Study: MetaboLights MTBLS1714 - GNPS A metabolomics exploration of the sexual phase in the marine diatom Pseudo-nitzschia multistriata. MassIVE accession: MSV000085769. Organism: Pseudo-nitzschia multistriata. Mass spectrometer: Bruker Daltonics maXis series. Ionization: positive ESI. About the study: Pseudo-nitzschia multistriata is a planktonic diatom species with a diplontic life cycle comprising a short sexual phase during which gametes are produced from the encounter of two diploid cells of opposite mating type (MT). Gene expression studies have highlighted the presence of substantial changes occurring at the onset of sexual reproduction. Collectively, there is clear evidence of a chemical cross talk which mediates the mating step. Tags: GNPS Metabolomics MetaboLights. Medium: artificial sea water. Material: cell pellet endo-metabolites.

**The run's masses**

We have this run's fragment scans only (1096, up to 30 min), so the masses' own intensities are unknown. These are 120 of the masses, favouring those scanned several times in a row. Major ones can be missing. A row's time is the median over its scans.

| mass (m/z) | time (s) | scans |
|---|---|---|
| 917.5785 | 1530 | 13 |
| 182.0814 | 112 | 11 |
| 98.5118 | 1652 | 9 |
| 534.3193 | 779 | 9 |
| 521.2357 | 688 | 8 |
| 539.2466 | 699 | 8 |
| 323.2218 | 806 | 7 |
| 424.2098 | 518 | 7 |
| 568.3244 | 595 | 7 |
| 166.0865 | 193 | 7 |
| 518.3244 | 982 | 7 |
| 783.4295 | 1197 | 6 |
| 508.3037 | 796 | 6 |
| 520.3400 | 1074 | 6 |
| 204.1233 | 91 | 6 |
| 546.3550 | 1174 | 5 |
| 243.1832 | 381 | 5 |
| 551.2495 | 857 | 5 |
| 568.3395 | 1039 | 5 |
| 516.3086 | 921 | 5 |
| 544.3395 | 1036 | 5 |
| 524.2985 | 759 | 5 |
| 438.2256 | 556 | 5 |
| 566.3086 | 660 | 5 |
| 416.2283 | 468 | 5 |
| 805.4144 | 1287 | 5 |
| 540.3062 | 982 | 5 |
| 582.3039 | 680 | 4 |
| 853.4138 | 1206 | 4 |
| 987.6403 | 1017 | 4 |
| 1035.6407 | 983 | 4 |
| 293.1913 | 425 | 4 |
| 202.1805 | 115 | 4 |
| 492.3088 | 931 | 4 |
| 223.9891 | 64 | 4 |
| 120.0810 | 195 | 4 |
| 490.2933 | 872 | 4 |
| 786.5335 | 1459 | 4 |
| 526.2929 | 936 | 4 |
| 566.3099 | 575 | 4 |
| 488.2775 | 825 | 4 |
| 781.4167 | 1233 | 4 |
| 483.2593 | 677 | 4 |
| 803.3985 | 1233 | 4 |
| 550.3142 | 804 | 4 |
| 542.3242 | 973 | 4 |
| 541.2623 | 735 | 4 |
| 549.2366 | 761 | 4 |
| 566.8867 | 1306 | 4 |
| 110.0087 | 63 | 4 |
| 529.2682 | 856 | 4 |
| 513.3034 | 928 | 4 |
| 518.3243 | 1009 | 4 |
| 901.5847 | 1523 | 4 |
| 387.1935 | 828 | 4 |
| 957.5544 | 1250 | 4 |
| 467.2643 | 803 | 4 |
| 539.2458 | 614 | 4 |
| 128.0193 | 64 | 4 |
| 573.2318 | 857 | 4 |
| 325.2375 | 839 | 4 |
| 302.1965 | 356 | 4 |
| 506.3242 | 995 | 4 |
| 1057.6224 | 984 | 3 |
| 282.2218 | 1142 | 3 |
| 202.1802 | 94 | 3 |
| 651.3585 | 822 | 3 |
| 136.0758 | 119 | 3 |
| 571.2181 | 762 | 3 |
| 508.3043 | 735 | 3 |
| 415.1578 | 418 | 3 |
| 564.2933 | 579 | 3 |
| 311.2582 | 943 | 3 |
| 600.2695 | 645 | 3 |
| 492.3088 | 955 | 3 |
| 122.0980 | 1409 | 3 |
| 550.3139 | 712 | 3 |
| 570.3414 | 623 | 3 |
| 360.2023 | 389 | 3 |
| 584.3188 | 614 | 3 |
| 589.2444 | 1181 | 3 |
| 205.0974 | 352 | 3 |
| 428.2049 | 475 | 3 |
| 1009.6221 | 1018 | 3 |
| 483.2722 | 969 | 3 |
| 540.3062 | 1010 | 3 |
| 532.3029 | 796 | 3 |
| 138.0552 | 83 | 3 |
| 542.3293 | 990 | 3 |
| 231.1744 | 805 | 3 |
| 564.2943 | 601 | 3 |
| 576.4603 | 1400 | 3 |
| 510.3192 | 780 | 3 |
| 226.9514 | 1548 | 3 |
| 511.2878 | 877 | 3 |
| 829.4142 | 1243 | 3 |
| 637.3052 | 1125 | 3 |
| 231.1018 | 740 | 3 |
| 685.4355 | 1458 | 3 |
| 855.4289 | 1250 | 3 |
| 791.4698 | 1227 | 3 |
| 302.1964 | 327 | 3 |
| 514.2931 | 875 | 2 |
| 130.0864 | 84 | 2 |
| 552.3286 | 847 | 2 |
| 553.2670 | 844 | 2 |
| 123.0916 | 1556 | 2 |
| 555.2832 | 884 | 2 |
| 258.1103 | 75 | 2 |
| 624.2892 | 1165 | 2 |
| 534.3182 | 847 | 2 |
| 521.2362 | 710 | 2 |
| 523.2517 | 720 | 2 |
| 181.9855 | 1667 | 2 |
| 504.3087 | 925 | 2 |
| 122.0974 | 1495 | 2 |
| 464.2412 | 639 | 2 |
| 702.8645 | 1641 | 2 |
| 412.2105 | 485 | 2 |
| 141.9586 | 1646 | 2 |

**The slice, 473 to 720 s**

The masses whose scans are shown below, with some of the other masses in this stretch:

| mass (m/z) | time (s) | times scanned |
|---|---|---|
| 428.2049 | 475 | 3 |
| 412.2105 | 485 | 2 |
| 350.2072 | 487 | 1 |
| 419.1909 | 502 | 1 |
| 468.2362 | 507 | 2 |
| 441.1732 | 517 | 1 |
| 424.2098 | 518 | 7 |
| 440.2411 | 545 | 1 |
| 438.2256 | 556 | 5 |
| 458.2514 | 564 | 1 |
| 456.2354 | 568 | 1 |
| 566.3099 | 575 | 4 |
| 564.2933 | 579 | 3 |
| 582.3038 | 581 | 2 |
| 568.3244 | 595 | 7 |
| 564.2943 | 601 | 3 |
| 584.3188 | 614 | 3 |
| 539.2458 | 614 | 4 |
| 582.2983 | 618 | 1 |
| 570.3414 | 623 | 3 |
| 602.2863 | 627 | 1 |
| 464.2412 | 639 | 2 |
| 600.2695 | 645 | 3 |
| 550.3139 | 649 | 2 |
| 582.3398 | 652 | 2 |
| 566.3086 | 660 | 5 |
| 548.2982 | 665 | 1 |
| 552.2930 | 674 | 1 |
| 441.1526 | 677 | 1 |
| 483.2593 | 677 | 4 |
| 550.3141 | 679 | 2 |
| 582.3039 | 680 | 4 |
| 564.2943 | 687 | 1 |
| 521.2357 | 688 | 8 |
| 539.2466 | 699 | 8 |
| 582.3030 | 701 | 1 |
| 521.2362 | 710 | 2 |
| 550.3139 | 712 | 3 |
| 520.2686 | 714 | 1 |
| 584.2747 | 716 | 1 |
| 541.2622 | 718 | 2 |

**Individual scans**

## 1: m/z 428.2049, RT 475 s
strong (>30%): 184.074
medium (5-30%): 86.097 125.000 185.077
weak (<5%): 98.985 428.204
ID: Tentatively the lipid LPC 9:1;O2 (C17H34NO9P, [M+H]+).
Peaks:
  86.097 C5H12N+
  125.000 C2H6O4P+
  184.074 C5H15NO4P+
  428.204 precursor

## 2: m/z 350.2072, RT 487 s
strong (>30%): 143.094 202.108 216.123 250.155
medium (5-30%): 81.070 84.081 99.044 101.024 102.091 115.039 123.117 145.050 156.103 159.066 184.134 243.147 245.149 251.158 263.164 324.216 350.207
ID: Formula candidates: C18H28N3O4+, score 0.64. If right, neutral C18H27N3O4, [M+H]+. If C18H28N3O4+: peaks explained: 263.164 C16H23O3+, 250.155 C13H20N3O2+, 216.123 C10H18NO4+, 202.108 C9H16NO4+, 184.134 C10H18NO2+, 159.066 C7H11O4+, 156.103 C8H14NO2+, 145.050 C6H9O4+, 123.117 C9H15+, 115.039 C5H7O3+, 102.091 C5H12NO+, 101.024 C4H5O3+, 99.044 C5H7O2+, 84.081 C5H10N+, 81.070 C6H9+.

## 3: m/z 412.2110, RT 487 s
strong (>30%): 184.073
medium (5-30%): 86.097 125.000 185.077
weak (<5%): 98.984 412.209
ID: Tentatively the lipid LPC 9:1;O (C17H34NO8P, [M+H]+).
Peaks:
  86.097 C5H12N+
  98.984 H4O4P+
  125.000 C2H6O4P+
  184.073 C5H15NO4P+
  412.209 precursor

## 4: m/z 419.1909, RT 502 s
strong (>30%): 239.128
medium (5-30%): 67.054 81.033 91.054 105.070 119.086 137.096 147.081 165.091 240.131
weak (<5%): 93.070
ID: Ion C19H31O10+, likely [M+H]+ of C19H30O10; structure open.
Peaks:
  67.054 C5H7+
  81.033 C5H5O+
  91.054 C7H7+
  93.070 C7H9+
  105.070 C8H9+
  119.086 C9H11+
  137.096 C9H13O+
  147.081 C10H11O+
  165.091 C10H13O2+
  239.128 C13H19O4+

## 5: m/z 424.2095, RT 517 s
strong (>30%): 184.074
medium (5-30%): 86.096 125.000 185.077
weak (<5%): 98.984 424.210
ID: Tentatively the lipid PC 10:1 (C18H34NO8P, [M+H]+).
Peaks:
  86.096 C5H12N+
  125.000 C2H6O4P+
  184.074 C5H15NO4P+
  424.210 precursor

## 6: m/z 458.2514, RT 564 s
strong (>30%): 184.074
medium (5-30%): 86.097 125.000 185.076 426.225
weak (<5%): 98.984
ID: Best ion formula, uncertain: C19H41NO9P+.
Peaks:
  86.097 C5H12N+
  125.000 C2H6O4P+
  184.074 C5H15NO4P+
  426.225 C18H37NO8P+ (CH4O lost)

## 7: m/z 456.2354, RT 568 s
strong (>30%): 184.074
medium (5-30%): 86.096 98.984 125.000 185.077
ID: Best ion formula, uncertain: C19H39NO9P+. Likely class: Glycerophospholipids.
Peaks:
  86.096 C5H12N+
  98.984 H4O4P+
  125.000 C2H6O4P+
  184.074 C5H15NO4P+

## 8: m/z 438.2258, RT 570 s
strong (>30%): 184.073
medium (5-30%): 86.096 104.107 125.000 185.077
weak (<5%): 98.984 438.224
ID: Ion C19H37NO8P+, likely [M+H]+ of C19H36NO8P; structure open. Likely class: Glycerophospholipids.
Peaks:
  86.096 C5H12N+
  104.107 C5H14NO+
  125.000 C2H6O4P+
  184.073 C5H15NO4P+
  438.224 precursor

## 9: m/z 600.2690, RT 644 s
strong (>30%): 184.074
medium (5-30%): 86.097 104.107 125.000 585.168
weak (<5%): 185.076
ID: By mass alone: 104.107 C5H14NO+, 86.097 C5H12N+.

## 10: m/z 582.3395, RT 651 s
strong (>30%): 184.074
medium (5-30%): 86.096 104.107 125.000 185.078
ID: By mass alone: 104.107 C5H14NO+, 86.096 C5H12N+.

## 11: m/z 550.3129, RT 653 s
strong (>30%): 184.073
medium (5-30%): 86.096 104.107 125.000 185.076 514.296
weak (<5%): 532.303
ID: Ion C26H49NO9P+, likely [M+H]+ of C26H48NO9P; structure open.
Peaks:
  86.096 C5H12N+
  104.107 C5H14NO+
  125.000 C2H6O4P+
  184.073 C5H15NO4P+
  532.303 C26H47NO8P+ (H2O lost)

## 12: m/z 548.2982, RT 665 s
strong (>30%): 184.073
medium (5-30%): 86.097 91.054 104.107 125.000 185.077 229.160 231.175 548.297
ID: By mass alone: 104.107 C5H14NO+, 91.054 C7H7+, 86.097 C5H12N+.

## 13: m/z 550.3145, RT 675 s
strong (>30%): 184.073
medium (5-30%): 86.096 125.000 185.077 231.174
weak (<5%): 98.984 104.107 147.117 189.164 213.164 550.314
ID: Composition C26H49NO9P+; not identified further.
Peaks:
  86.096 C5H12N+
  104.107 C5H14NO+
  125.000 C2H6O4P+
  184.073 C5H15NO4P+
  231.174 C16H23O+
  550.314 precursor

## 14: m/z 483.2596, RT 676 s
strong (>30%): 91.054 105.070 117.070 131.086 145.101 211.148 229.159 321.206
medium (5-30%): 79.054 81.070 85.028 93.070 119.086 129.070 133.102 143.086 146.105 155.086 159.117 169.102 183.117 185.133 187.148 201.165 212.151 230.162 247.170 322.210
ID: Composition C25H39O9+; not identified further.
Peaks:
  79.054 C6H7+
  81.070 C6H9+
  85.028 C4H5O2+
  91.054 C7H7+
  93.070 C7H9+
  105.070 C8H9+
  117.070 C9H9+
  119.086 C9H11+
  129.070 C10H9+
  131.086 C10H11+
  133.102 C10H13+
  143.086 C11H11+
  145.101 C11H13+
  155.086 C12H11+
  159.117 C12H15+
  169.102 C13H13+
  183.117 C14H15+
  185.133 C14H17+
  187.148 C14H19+
  201.165 C15H21+
  211.148 C16H19+
  229.159 C16H21O+
  247.170 C16H23O2+
  321.206 C19H29O4+

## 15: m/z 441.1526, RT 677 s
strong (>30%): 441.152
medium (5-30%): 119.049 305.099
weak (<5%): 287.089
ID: Ion C22H26NaO8+, likely [M+Na]+ of C22H26O8; structure open. Likely class: Benzene and substituted derivatives.
Peaks:
  119.049 C8H7O+
  287.089 C14H16NaO5+
  305.099 C14H18NaO6+
  441.152 precursor
Chance of each structure for C22H26O8 [M+Na]+:
  Cc1ccc(C(=O)OCC(O)C(O)C(O)C(O)COC(=O)c2ccc(C)cc2)cc1 (in silico), p=13%
  something else, p=87%

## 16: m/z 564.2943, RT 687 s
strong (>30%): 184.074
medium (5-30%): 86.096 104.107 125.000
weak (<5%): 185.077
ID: Best ion formula, uncertain: C26H47NO10P+.
Peaks:
  86.096 C5H12N+
  104.107 C5H14NO+
  125.000 C2H6O4P+
  184.074 C5H15NO4P+

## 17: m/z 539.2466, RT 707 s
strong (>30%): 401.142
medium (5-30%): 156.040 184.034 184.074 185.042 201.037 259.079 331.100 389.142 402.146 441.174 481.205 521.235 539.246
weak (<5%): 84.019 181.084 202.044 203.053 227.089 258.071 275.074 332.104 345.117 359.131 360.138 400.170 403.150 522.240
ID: Ion C25H40NaO11+, likely [M+Na]+ of C25H40O11; structure open.
Peaks:
  185.042 C6H10NaO5+
  201.037 C6H10NaO6+
  227.089 C9H16NaO5+
  259.079 C9H16NaO7+
  331.100 C12H20NaO9+
  389.142 C15H26NaO10+
  401.142 C16H26NaO10+
  441.174 C19H30NaO10+ (C6H10O lost)
  481.205 C22H34NaO10+ (C3H6O lost)
  521.235 C25H38NaO10+ (H2O lost)
  539.246 precursor

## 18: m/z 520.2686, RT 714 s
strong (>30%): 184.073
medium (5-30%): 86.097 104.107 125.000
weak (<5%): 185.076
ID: Tentatively the lipid PC 16:3;O (C24H42NO9P, [M+H]+).
Peaks:
  86.097 C5H12N+
  104.107 C5H14NO+
  125.000 C2H6O4P+
  184.073 C5H15NO4P+

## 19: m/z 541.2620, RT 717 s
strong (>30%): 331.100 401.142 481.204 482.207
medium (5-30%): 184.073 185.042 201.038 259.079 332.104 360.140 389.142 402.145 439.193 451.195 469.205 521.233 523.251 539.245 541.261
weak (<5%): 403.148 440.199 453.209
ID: Precursor loses H2O to 523.251.

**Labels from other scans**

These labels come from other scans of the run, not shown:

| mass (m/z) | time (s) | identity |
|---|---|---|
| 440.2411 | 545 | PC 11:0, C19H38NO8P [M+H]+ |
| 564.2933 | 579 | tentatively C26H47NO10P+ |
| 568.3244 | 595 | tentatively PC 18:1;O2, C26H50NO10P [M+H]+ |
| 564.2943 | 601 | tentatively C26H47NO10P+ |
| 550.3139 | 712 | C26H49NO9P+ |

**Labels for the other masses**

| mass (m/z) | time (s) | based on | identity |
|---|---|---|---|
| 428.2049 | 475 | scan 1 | tentatively LPC 9:1;O2, C17H34NO9P [M+H]+ |
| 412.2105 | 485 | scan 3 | tentatively LPC 9:1;O, C17H34NO8P [M+H]+ |
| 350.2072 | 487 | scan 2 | unassigned |
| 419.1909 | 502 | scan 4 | probably C19H30O10 [M+H]+ |
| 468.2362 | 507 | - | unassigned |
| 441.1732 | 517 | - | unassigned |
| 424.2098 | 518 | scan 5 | tentatively PC 10:1, C18H34NO8P [M+H]+ |
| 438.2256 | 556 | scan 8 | probably C19H36NO8P [M+H]+ |
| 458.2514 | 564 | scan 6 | tentatively C19H41NO9P+ |
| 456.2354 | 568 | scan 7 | tentatively C19H39NO9P+ |
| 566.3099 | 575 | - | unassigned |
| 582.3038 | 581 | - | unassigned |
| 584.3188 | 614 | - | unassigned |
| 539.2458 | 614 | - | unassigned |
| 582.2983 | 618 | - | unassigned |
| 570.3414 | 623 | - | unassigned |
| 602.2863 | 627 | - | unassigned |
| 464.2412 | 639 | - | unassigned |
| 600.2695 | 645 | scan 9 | unassigned |
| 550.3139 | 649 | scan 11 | probably C26H48NO9P [M+H]+ |
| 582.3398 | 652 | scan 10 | unassigned |
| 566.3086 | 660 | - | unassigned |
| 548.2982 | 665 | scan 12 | unassigned |
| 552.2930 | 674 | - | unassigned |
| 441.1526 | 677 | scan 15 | probably C22H26O8 [M+Na]+ |
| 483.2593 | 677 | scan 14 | C25H39O9+ |
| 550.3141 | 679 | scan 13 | C26H49NO9P+ |
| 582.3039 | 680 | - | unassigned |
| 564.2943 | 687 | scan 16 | tentatively C26H47NO10P+ |
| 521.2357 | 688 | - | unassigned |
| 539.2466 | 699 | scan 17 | probably C25H40O11 [M+Na]+ |
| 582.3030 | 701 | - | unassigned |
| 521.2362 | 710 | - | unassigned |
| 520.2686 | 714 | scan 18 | tentatively PC 16:3;O, C24H42NO9P [M+H]+ |
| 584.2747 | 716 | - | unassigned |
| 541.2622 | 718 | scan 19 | unassigned |